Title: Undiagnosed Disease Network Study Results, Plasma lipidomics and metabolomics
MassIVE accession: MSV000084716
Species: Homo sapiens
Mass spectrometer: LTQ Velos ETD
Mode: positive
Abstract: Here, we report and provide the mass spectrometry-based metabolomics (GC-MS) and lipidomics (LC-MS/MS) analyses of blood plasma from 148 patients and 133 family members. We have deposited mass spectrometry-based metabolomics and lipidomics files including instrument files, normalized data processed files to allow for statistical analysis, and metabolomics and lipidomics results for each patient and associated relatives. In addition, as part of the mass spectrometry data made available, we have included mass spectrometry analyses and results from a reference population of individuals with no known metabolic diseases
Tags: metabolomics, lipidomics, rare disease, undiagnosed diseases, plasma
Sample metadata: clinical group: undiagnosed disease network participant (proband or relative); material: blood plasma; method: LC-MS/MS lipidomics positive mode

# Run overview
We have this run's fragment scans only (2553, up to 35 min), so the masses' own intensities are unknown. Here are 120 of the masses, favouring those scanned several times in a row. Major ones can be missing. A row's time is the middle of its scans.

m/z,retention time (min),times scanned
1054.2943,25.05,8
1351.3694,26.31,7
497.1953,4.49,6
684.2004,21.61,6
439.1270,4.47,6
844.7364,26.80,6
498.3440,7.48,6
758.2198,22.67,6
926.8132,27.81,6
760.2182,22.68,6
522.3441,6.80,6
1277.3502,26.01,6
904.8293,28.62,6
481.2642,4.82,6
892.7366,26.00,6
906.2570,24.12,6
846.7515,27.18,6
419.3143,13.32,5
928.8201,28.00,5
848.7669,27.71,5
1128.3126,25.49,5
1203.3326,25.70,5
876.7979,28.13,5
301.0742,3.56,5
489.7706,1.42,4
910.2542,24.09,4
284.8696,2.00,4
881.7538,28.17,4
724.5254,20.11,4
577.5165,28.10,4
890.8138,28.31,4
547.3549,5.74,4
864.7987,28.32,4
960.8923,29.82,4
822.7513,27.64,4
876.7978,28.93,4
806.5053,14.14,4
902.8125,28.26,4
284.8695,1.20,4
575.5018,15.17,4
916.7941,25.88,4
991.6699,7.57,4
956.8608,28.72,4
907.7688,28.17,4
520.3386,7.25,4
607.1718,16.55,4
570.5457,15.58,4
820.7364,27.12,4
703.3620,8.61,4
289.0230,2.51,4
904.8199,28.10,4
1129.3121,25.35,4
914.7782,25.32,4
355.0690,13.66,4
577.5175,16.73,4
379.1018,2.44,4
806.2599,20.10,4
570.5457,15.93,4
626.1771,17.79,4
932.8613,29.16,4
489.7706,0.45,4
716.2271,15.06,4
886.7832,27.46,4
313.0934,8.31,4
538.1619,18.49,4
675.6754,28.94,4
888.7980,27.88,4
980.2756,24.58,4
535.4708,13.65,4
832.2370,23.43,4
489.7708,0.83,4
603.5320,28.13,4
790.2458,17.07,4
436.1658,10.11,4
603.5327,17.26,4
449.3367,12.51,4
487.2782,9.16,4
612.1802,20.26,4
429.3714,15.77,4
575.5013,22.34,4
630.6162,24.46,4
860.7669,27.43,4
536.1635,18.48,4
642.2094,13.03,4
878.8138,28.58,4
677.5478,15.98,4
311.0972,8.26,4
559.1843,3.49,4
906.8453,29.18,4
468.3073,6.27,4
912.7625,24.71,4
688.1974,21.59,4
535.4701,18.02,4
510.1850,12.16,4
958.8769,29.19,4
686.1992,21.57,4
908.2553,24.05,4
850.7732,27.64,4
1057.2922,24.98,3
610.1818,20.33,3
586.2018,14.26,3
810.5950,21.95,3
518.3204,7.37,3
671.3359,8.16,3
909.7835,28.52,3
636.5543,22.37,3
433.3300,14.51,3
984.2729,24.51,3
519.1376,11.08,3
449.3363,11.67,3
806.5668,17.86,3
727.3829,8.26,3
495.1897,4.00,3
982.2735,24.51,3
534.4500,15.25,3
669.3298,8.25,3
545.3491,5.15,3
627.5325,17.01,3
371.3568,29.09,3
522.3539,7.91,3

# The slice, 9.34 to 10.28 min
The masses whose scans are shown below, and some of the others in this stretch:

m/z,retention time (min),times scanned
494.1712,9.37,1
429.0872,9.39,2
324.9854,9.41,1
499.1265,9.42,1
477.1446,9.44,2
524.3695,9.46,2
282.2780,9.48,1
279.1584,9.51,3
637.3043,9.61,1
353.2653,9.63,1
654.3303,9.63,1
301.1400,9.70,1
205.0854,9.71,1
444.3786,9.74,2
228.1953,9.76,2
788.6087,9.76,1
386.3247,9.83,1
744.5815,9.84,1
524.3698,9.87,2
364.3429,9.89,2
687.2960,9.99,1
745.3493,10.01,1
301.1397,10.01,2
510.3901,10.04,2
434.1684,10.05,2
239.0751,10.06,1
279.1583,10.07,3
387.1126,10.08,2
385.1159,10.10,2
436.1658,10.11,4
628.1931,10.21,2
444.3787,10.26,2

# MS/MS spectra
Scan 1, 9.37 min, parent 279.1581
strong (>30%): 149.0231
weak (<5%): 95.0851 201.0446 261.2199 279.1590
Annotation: Tentatively Dibutyl phthalate, CCCCOC(=O)c1ccccc1C(=O)OCCCC or a related isomer (C16H22O4, [M+H]+). Class: Benzene and substituted derivatives.
Assigned peaks: 149.0231 C8H5O3+; 279.1590 C16H23O4+ precursor

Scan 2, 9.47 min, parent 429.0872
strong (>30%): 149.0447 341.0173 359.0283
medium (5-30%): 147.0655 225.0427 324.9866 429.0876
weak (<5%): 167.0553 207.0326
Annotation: Reads as siloxane background ion.

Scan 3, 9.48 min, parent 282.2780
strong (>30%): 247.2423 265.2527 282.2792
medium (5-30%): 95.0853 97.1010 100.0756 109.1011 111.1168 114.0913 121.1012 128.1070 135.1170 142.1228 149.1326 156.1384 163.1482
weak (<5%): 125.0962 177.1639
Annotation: Tentatively the lipid FA 18:1 amide (C18H35NO, [M+H]+).
Assigned peaks: 95.0853 C7H11+; 97.1010 C7H13+; 100.0756 C5H10NO+; 109.1011 C8H13+; 111.1168 C8H15+; 114.0913 C6H12NO+; 121.1012 C9H13+; 125.0962 C8H13O+; 128.1070 C7H14NO+; 135.1170 C10H15+; 142.1228 C8H16NO+; 149.1326 C11H17+; 156.1384 C9H18NO+; 247.2423 C18H31+; 265.2527 C18H33O+; 282.2792 C18H36NO+ precursor

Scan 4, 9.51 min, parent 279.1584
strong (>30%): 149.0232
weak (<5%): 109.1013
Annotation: Ion C16H23O4+, likely [M+H]+ of C16H22O4; structure open. Class: Benzene and substituted derivatives.
Assigned peaks: 149.0232 C8H5O3+

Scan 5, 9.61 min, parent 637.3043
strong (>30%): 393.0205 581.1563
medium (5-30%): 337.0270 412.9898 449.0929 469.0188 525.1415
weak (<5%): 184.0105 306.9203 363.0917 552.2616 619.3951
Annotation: Ion formula probably C33H51O8P2+. A better scan would help confirm this.

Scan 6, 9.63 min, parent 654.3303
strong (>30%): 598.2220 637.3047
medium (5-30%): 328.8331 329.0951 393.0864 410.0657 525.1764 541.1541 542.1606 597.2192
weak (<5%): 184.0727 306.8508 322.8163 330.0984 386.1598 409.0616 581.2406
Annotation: Ion formula probably C33H54NO8P2+. The call may need more than this one scan.

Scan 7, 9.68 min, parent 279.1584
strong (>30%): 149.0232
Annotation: Tentatively Dibutyl phthalate, CCCCOC(=O)c1ccccc1C(=O)OCCCC or a related isomer (C16H22O4, [M+H]+). Class: Benzene and substituted derivatives.
Assigned peaks: 149.0232 C8H5O3+

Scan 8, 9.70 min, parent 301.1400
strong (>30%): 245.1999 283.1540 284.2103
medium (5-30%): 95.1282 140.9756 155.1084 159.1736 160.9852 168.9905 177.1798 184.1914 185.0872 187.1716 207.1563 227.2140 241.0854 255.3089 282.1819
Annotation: The ion is C16H22NaO4+. This ion alone may not settle the call.

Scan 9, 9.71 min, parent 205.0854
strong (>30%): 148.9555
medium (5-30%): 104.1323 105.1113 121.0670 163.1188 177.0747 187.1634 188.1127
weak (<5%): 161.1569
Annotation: Ion formula probably C12H13O3+. A better scan would help confirm this. Some main peaks are unassigned, so the spectrum may be mixed.

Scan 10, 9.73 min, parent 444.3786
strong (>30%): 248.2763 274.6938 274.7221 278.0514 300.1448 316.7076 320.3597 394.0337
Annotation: Reads as siloxane background ion. A better scan would help confirm this.

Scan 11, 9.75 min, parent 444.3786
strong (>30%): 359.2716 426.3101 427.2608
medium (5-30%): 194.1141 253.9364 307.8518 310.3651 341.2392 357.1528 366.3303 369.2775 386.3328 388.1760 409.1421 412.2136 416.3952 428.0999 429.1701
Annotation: Reads as siloxane background ion. A better scan would help confirm this.

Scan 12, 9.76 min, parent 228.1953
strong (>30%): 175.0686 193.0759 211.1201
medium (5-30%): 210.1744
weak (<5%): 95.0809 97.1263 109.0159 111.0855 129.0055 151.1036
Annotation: Ion formula probably C13H26NO2+. A better scan would help confirm this. Some main peaks are unassigned, so the spectrum may be mixed.

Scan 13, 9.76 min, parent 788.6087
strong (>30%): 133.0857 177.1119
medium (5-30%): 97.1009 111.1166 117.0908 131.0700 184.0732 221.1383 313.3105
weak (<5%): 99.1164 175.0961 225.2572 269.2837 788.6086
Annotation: Tentatively CCCCCCCCCCCCCCCCOCCOCCOCCOCCOCCOCCOCCOCCOCCOCCOCCOCCO or a related isomer (C40H82O13, [M+NH4]+). Class: Organooxygen compounds.
Assigned peaks: 97.1009 C7H13+; 111.1166 C8H15+; 117.0908 C6H13O2+; 131.0700 C6H11O3+; 133.0857 C6H13O3+; 175.0961 C8H15O4+; 177.1119 C8H17O4+; 221.1383 C10H21O5+; 313.3105 C20H41O2+; 788.6086 C40H86NO13+ precursor

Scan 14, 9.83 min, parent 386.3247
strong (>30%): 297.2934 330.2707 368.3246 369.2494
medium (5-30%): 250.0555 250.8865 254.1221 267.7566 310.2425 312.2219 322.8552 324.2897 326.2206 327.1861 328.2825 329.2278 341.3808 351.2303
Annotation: Ion formula probably C22H44NO4+.

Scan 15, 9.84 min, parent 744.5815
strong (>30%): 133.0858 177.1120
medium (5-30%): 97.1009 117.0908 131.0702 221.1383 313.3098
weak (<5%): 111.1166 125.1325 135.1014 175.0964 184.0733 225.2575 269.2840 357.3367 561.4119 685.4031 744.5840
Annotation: Tentatively CCCCCCCCCCCCCCCCOCCOCCOCCOCCOCCOCCOCCOCCOCCOCCOCCO or a related isomer (C38H78O12, [M+NH4]+). Class: Organooxygen compounds.
Assigned peaks: 97.1009 C7H13+; 111.1166 C8H15+; 117.0908 C6H13O2+; 131.0702 C6H11O3+; 133.0858 C6H13O3+; 177.1120 C8H17O4+; 221.1383 C10H21O5+; 313.3098 C20H41O2+; 744.5840 C38H82NO12+ precursor

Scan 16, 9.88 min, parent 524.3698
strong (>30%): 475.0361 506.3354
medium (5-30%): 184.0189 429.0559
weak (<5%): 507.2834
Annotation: Ion formula probably C26H55NO7P+. A better scan would help confirm this. Some main peaks are unassigned, so the spectrum may be mixed.

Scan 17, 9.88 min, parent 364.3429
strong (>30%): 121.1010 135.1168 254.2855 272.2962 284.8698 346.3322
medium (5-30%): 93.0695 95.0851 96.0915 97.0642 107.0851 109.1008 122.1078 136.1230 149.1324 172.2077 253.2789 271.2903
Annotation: Neutral losses: H2O to 346.3322. Small ions: 149.1324 C11H17+, 135.1168 C10H15+, 121.1010 C9H13+, 109.1008 C8H13+, 107.0851 C8H11+, 95.0851 C7H11+, 93.0695 C7H9+. Formula: undetermined. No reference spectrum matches.

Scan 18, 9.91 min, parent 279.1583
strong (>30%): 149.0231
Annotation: Tentatively Dibutyl phthalate, CCCCOC(=O)c1ccccc1C(=O)OCCCC or a related isomer (C16H22O4, [M+H]+). Class: Benzene and substituted derivatives.
Assigned peaks: 149.0231 C8H5O3+

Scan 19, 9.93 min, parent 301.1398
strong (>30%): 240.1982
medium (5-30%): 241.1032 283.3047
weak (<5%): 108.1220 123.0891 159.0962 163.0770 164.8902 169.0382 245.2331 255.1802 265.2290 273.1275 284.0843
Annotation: The ion is C16H22NaO4+. This ion alone may not settle the call.

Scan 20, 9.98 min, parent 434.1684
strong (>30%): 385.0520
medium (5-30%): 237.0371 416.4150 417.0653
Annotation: Ion formula probably C22H26F2N3O2S+. A better scan would help confirm this. Some main peaks are unassigned, so the spectrum may be mixed.

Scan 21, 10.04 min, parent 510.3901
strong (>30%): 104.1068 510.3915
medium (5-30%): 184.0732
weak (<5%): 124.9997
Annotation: Likely the lipid LPC O-18:0 (C26H56NO6P, [M+H]+).
Assigned peaks: 104.1068 C5H14NO+; 184.0732 C5H15NO4P+; 510.3915 C26H57NO6P+ precursor

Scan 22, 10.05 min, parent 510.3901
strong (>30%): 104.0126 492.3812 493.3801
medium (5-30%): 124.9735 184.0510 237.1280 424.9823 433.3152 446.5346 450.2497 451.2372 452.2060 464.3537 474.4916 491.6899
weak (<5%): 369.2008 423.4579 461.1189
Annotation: Ion formula probably C26H57NO6P+.
Assigned peaks: 492.3812 C26H55NO5P+

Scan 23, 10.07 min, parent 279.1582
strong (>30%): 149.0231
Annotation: Tentatively Dibutyl phthalate, CCCCOC(=O)c1ccccc1C(=O)OCCCC or a related isomer (C16H22O4, [M+H]+). Class: Benzene and substituted derivatives.
Assigned peaks: 149.0231 C8H5O3+

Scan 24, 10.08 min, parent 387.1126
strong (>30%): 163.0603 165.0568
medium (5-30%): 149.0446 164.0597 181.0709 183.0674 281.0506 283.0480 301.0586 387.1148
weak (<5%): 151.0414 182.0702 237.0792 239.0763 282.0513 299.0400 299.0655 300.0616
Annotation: Formula candidates: C16H24N2O5PS+ 0.11. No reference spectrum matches.

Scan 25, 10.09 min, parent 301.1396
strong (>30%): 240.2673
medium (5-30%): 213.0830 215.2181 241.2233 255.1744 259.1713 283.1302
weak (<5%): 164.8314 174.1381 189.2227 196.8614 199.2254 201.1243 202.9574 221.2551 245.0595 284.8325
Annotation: Ion formula probably C16H22NaO4+. A better scan would help confirm this.

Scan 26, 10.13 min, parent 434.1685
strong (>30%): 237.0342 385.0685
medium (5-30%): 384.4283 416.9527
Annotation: Ion formula probably C22H26F2N3O2S+. A better scan would help confirm this. Some main peaks are unassigned, so the spectrum may be mixed.

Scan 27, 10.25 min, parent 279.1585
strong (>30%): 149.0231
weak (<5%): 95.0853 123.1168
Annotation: Tentatively Dibutyl phthalate, CCCCOC(=O)c1ccccc1C(=O)OCCCC or a related isomer (C16H22O4, [M+H]+). Class: Benzene and substituted derivatives.
Assigned peaks: 149.0231 C8H5O3+

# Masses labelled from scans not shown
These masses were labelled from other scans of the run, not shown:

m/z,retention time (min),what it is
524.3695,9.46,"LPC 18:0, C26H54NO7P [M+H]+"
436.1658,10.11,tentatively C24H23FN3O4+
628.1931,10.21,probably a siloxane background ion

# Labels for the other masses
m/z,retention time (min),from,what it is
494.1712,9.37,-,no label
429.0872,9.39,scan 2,probably a siloxane background ion
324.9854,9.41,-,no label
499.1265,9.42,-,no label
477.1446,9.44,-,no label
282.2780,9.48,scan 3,"tentatively FA 18:1 amide, C18H35NO [M+H]+, usually a lab contaminant"
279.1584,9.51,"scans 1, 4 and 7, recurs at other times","tentatively Dibutyl phthalate or an isomer, C16H22O4 [M+H]+, usually a lab contaminant (perhaps background, or a peak's tail)"
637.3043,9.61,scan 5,tentatively C33H51O8P2+
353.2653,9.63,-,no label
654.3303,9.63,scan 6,tentatively C33H54NO8P2+
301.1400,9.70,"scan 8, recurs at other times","probably C16H22NaO4+ (perhaps background, or a peak's tail)"
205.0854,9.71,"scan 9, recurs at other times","tentatively C12H13O3+ (the spectrum may be mixed) (perhaps background, or a peak's tail)"
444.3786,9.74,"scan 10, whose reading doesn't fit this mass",no label
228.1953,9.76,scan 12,tentatively C13H26NO2+ (the spectrum may be mixed)
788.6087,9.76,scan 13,"tentatively CCCCCCCCCCCCCCCCOCCOCCOCCOCCOCCOCCOCCOCCOCCOCCOCCOCCO or an isomer, C40H82O13 [M+NH4]+, usually a lab contaminant"
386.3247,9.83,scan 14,tentatively C22H44NO4+
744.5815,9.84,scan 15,"tentatively CCCCCCCCCCCCCCCCOCCOCCOCCOCCOCCOCCOCCOCCOCCOCCOCCO or an isomer, C38H78O12 [M+NH4]+, usually a lab contaminant"
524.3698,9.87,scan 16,tentatively C26H55NO7P+ (the spectrum may be mixed)
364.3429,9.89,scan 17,no label
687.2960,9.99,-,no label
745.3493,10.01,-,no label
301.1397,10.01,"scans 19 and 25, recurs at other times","probably C16H22NaO4+ (perhaps background, or a peak's tail)"
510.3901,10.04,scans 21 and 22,"likely LPC O-18:0, C26H56NO6P [M+H]+"
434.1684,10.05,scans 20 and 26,tentatively C22H26F2N3O2S+ (the spectrum may be mixed)
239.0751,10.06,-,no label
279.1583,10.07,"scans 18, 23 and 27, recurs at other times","tentatively Dibutyl phthalate or an isomer, C16H22O4 [M+H]+, usually a lab contaminant (perhaps background, or a peak's tail)"
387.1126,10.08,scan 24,no label
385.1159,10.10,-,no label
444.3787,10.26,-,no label